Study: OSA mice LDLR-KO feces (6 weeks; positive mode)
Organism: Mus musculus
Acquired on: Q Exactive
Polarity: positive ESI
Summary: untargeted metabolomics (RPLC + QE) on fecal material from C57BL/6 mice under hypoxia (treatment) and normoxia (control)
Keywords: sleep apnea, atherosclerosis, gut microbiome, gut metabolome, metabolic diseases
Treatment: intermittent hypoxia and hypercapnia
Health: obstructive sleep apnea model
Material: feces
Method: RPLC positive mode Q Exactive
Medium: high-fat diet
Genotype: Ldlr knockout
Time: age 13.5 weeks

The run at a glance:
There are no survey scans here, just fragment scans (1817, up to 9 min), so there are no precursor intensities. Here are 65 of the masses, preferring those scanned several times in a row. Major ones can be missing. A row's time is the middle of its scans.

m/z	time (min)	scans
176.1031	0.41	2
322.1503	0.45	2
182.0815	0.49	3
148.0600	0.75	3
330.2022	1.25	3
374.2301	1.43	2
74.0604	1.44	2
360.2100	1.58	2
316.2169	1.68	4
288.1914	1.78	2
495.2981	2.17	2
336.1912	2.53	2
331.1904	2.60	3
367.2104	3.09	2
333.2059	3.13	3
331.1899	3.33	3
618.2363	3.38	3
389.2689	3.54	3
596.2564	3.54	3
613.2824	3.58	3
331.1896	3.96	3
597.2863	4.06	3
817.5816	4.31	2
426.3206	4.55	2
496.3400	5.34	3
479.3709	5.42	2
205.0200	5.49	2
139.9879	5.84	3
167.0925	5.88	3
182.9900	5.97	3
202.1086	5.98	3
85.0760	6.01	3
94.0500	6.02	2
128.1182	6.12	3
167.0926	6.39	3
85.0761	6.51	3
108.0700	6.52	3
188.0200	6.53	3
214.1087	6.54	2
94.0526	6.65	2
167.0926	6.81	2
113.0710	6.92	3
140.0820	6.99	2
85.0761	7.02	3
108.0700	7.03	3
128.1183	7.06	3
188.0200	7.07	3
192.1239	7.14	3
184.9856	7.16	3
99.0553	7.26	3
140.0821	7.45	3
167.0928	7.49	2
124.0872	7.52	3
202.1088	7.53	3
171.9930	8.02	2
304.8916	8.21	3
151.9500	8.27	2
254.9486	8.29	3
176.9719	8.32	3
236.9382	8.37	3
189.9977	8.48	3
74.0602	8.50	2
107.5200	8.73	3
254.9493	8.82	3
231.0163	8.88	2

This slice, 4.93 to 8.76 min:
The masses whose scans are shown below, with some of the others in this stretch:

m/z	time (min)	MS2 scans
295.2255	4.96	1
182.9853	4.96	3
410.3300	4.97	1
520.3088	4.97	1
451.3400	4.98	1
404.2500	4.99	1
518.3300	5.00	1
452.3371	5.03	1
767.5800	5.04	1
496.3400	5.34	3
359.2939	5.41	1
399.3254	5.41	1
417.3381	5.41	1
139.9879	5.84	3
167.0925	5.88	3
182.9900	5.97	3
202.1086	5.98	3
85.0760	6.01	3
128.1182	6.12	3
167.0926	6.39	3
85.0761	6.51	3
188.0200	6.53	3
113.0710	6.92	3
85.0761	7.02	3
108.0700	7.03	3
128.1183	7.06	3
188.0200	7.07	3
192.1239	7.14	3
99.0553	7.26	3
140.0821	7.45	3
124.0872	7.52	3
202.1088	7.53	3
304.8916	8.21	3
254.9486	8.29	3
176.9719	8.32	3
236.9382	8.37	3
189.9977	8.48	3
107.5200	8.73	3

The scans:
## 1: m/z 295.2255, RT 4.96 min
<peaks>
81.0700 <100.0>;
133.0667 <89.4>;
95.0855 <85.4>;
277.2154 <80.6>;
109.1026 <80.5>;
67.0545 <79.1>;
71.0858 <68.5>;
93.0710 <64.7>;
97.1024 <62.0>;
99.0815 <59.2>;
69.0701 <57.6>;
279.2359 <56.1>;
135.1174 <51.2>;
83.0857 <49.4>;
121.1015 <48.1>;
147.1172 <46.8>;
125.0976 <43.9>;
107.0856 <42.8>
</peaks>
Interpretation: Likely formula C18H30O3 ([M+H]+, ion C18H31O3+). (p = 0.88).
Peak assignments: 277.2154 = C18H29O2+ (H2O lost) | 147.1172 = C11H15+ (C7H16O3 lost) | 135.1174 = C10H15+ (C8H16O3 lost) | 121.1015 = C9H13+ (C9H18O3 lost) | 107.0856 = C8H11+ (C10H20O3 lost) | 95.0855 = C7H11+ | 83.0857 = C6H11+ | 81.0700 = C6H9+ | 71.0858 = C5H11+ | 69.0701 = C5H9+ | 67.0545 = C5H7+

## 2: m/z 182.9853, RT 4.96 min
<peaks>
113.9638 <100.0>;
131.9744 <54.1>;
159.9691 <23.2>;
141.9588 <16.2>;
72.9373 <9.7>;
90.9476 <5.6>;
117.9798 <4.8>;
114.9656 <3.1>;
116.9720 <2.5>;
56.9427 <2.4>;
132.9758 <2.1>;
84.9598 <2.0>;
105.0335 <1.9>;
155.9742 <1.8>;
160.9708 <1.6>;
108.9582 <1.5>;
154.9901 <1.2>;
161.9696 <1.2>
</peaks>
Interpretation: Reads as inorganic or metal-containing ion. (p = 0.80)

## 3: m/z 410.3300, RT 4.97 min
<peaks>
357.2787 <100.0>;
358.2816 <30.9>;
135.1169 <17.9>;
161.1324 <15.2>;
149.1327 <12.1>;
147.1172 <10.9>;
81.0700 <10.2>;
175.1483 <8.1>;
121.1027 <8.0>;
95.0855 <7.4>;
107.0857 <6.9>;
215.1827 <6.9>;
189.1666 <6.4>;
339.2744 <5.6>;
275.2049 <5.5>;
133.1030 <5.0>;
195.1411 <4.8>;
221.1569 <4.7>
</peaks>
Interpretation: Likely Deoxycholic acid, CC(CCC(=O)O)C1CCC2C3CCC4CC(O)CCC4(C)C3CC(O)C12C or a close isomer (C24H40O4, [M+NH4]+). (p = 0.84). Likely class: Steroids and steroid derivatives.
Ranked candidates for C24H40O4 [M+NH4]+: Deoxycholic acid, CC(CCC(=O)O)C1CCC2C3CCC4CC(O)CCC4(C)C3CC(O)C12C 0.41 | Hyodeoxycholic acid, CC(CCC(=O)O)C1CCC2C3CC(O)C4CC(O)CCC4(C)C3CCC12C 0.08 | ChenoDeoxyCholic acid, CC(CCC(=O)O)C1CCC2C3C(O)CC4CC(O)CCC4(C)C3CCC12C 0.08 | CC(CCC(=O)O)C1CCC2C3CCC4CC(O)CCC4(C)C3C(O)CC12C 0.04 | 11beta,12beta-Dihydroxy-5beta-cholan-24-oic Acid, CC(CCC(=O)O)C1CCC2C3CCC4CCCCC4(C)C3C(O)C(O)C12C 0.04 | none of these 0.35
Peak assignments: 357.2787 = C24H37O2+ (2 H2O + NH3 lost) | 175.1483 = C13H19+ | 161.1324 = C12H17+ | 149.1327 = C11H17+ | 147.1172 = C11H15+ | 135.1169 = C10H15+ | 107.0857 = C8H11+ | 95.0855 = C7H11+ | 81.0700 = C6H9+

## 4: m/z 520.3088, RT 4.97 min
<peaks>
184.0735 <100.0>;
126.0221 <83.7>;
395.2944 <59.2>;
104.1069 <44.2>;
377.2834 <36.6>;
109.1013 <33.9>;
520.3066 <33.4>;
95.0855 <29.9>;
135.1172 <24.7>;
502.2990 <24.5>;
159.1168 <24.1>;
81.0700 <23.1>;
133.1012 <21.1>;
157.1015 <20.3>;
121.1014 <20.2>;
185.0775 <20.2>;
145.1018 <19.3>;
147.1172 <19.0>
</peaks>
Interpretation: Precursor loses H2O to 502.2990. Candidate ion formulas, none certain: C29H46NO5S+ 0.74. If C29H46NO5S+: fragment formulas: 502.2990 C29H44NO4S+, 395.2944 C27H39O2+, 377.2834 C27H37O+, 159.1168 C12H15+, 157.1015 C12H13+, 147.1172 C11H15+, 145.1018 C11H13+, 135.1172 C10H15+, 133.1012 C10H13+, 126.0221 C2H8NO3S+, 121.1014 C9H13+, 109.1013 C8H13+, 104.1069 C5H14NO+, 95.0855 C7H11+, 81.0700 C6H9+. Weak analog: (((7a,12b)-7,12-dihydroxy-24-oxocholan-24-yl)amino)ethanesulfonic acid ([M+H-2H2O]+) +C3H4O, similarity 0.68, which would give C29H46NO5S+.

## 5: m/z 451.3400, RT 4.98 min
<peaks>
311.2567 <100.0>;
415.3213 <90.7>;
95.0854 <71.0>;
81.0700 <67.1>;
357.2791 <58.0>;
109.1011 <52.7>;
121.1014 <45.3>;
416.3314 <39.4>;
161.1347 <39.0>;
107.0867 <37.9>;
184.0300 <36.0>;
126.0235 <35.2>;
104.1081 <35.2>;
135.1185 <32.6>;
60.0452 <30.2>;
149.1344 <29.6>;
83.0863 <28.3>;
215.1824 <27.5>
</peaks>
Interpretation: The ion is C27H47O5+. (p = 0.97). Likely class: Steroids and steroid derivatives. A better scan would help confirm this.
Peak assignments: 416.3314 = C27H44O3+• | 415.3213 = C27H43O3+ (2 H2O lost) | 357.2791 = C24H37O2+ | 311.2567 = C19H35O3+ (C8H12O2 lost) | 121.1014 = C9H13+ | 109.1011 = C8H13+ | 95.0854 = C7H11+ | 83.0863 = C6H11+ | 81.0700 = C6H9+

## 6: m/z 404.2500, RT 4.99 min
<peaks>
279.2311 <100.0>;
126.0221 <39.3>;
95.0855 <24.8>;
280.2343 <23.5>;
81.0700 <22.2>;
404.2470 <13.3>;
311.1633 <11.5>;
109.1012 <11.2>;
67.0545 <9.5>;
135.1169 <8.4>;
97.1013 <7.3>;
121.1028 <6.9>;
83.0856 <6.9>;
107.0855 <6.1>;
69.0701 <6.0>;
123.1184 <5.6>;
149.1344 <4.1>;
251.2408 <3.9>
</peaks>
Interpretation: Low-mass fragments fit 135.1169 C10H15+, 109.1012 C8H13+, 107.0855 C8H11+, 97.1013 C7H13+, 95.0855 C7H11+, 83.0856 C6H11+, 81.0700 C6H9+, 69.0701 C5H9+, 67.0545 C5H7+.

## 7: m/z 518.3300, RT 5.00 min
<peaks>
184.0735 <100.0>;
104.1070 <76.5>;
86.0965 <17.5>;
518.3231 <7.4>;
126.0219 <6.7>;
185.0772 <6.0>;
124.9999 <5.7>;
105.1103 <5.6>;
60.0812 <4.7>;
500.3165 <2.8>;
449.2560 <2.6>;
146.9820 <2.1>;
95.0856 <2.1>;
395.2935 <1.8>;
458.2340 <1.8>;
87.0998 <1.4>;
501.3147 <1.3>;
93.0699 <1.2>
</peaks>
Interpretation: Low-mass fragments fit 104.1070 C5H14NO+, 86.0965 C5H12N+. Often a marker: 104.1070 (choline); isomers are possible.

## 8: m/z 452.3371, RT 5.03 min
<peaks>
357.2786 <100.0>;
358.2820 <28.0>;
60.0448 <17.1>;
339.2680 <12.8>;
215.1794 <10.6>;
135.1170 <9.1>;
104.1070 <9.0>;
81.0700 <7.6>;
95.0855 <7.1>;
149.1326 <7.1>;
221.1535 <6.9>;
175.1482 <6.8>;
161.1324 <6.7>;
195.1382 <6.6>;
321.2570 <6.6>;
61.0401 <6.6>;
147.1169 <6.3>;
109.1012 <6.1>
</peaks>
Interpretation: Likely formula C26H42O5 ([M+NH4]+, ion C26H46NO5+). (p = 0.94). Likely class: Steroids and steroid derivatives.
Ranked candidates for C26H42O5 [M+NH4]+: CC(=O)OC1CC2CC(O)CCC2(C)C2CCC3(C)C(C(C)CCC(=O)O)CCC3C12 0.11 | CC(=O)OC1CCC2(C)C(CCC3C2CC(O)C2(C)C(C(C)CCC(=O)O)CCC32)C1 0.10 | CC(=O)OC1CCC2(C)C(C1)CC(O)C1C2CCC2(C)C(C(C)CCC(=O)O)CCC12 0.09 | CC(=O)OC1CC2C(CCC3CC(O)CCC32C)C2CCC(C(C)CCC(=O)O)C12C 0.05 | none of these 0.65
Peak assignments: 357.2786 = C24H37O2+ | 339.2680 = C24H35O+ | 321.2570 = C24H33+ | 221.1535 = C14H21O2+ | 215.1794 = C16H23+ | 195.1382 = C12H19O2+ | 175.1482 = C13H19+ | 161.1324 = C12H17+ | 149.1326 = C11H17+ | 147.1169 = C11H15+ | 135.1170 = C10H15+ | 109.1012 = C8H13+ | 95.0855 = C7H11+ | 81.0700 = C6H9+

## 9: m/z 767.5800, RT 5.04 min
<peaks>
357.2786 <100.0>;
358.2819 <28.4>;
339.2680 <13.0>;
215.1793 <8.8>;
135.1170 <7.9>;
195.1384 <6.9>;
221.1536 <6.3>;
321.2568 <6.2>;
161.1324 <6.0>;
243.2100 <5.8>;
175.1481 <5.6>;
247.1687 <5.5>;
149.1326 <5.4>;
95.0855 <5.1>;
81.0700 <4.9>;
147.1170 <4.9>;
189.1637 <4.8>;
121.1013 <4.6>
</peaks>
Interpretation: Tentatively CC(CCC(=O)OC1CCC2(C)C(CCC3C2CC(O)C2(C)C(C(C)CCC(=O)O)CCC32)C1)C1CCC2C3CCC4CC(O)CCC4(C)C3CC(O)C12C or a related isomer (C48H78O7, [M+H]+). (p = 0.51). Likely class: Steroids and steroid derivatives.
Peak assignments: 357.2786 = C24H37O2+ | 339.2680 = C24H35O+ | 321.2568 = C24H33+ | 247.1687 = C16H23O2+ | 243.2100 = C18H27+ | 221.1536 = C14H21O2+ | 215.1793 = C16H23+ | 195.1384 = C12H19O2+ | 189.1637 = C14H21+ | 175.1481 = C13H19+ | 161.1324 = C12H17+ | 149.1326 = C11H17+ | 147.1170 = C11H15+ | 135.1170 = C10H15+ | 121.1013 = C9H13+ | 95.0855 = C7H11+ | 81.0700 = C6H9+

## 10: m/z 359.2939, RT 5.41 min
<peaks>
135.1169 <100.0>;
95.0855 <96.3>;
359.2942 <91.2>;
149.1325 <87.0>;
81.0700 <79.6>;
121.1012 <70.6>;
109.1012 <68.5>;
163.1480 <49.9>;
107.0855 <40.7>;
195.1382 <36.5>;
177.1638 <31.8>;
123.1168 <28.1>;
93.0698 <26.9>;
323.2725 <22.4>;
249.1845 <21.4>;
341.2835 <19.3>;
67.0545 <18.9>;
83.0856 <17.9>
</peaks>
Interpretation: The ion is C24H39O2+. (p = 1.00). Likely class: Steroids and steroid derivatives.
Peak assignments: 359.2942 = C24H39O2+ precursor | 341.2835 = C24H37O+ (H2O lost) | 323.2725 = C24H35+ (2 H2O lost) | 249.1845 = C16H25O2+ (C8H14 lost) | 195.1382 = C12H19O2+ (C12H20 lost) | 177.1638 = C13H21+ (C11H18O2 lost) | 163.1480 = C12H19+ (C12H20O2 lost) | 149.1325 = C11H17+ | 135.1169 = C10H15+ | 123.1168 = C9H15+ | 121.1012 = C9H13+ | 109.1012 = C8H13+ | 107.0855 = C8H11+ | 95.0855 = C7H11+ | 93.0698 = C7H9+ | 83.0856 = C6H11+ | 81.0700 = C6H9+ | 67.0545 = C5H7+

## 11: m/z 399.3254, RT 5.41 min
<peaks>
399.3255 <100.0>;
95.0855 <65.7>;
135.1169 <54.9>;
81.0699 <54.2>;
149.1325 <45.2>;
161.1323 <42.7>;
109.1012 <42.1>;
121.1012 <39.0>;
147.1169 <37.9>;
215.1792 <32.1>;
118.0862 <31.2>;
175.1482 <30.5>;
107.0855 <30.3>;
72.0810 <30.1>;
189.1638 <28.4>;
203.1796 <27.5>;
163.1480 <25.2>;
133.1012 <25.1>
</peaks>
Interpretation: The ion is C27H43O2+. (p = 1.00). Likely class: Steroids and steroid derivatives.
Peak assignments: 399.3255 = C27H43O2+ precursor | 215.1792 = C16H23+ (C11H20O2 lost) | 203.1796 = C15H23+ (C12H20O2 lost) | 189.1638 = C14H21+ | 175.1482 = C13H19+ | 163.1480 = C12H19+ | 161.1323 = C12H17+ | 149.1325 = C11H17+ | 147.1169 = C11H15+ | 135.1169 = C10H15+ | 133.1012 = C10H13+ | 121.1012 = C9H13+ | 109.1012 = C8H13+ | 107.0855 = C8H11+ | 95.0855 = C7H11+ | 81.0699 = C6H9+

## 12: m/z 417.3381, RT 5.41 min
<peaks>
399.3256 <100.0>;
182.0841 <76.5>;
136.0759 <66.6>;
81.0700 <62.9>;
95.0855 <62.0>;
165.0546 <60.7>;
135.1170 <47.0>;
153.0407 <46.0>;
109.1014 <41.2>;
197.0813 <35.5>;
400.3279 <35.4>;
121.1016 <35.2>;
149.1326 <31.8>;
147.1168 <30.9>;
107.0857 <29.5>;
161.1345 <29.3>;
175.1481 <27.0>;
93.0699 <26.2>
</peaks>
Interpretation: The ion is C27H45O3+. (p = 0.97).
Ranked candidates: Calcitriol, C=C1C(=CC=C2CCCC3(C)C2CCC3C(C)CCCC(C)(C)O)CC(O)CC1O as [M+H]+ 0.07 | 3-hydroxy-5-cholestenoic acid, CC(CCCC(C)C1CCC2C3CC=C4CC(O)CCC4(C)C3CCC12C)C(=O)O as [M+H]+ 0.06 | CC(CCC(O)C(C)C(=O)O)C1CCC2C3CCC4CC(O)CCC4(C)C3CCC12C as [M+H-H2O]+ 0.03 | none of these 0.84
Peak assignments: 399.3256 = C27H43O2+ (H2O lost) | 175.1481 = C13H19+ | 165.0546 = C9H9O3+ | 149.1326 = C11H17+ | 147.1168 = C11H15+ | 135.1170 = C10H15+ | 121.1016 = C9H13+ | 109.1014 = C8H13+ | 107.0857 = C8H11+ | 95.0855 = C7H11+ | 93.0699 = C7H9+ | 81.0700 = C6H9+

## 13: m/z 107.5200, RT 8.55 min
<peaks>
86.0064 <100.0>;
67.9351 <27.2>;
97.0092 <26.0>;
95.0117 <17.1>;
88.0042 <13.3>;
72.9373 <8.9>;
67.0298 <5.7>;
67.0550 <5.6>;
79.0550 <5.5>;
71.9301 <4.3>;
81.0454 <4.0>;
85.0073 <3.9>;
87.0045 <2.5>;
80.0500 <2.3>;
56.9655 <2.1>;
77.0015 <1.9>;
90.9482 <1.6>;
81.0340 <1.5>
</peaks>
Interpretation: Unassigned.

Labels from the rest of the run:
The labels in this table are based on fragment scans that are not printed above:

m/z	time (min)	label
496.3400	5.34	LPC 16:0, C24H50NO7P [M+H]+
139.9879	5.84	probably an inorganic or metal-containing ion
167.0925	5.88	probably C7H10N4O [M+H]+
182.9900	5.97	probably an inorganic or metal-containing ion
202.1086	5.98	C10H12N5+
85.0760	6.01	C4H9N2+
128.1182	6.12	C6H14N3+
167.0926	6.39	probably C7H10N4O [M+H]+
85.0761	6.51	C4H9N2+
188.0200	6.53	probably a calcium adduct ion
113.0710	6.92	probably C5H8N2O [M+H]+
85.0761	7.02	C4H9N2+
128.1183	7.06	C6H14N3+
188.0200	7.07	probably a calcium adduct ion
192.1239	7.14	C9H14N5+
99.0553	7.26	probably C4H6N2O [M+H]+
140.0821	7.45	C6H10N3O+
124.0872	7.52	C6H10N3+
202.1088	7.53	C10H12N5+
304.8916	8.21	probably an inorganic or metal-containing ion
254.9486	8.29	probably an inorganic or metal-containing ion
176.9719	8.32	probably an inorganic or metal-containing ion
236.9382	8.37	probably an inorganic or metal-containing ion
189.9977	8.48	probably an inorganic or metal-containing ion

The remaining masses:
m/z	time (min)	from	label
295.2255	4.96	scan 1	probably C18H30O3 [M+H]+
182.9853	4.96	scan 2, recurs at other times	probably an inorganic or metal-containing ion (perhaps background, or a peak's tail)
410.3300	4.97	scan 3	likely Deoxycholic acid or an isomer, C24H40O4 [M+NH4]+
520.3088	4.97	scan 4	no label
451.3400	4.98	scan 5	probably C27H47O5+
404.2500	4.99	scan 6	no label
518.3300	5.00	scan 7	no label
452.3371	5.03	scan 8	probably C26H42O5 [M+NH4]+
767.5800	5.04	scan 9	tentatively CC(CCC(=O)OC1CCC2(C)C(CCC3C2CC(O)C2(C)C(C(C)CCC(=O)O)CCC32)C1)C1CCC2C3CCC4CC(O)CCC4(C)C3CC(O)C12C or an isomer, C48H78O7 [M+H]+
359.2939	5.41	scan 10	C24H39O2+
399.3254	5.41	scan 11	C27H43O2+
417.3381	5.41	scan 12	C27H45O3+
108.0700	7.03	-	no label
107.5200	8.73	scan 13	no label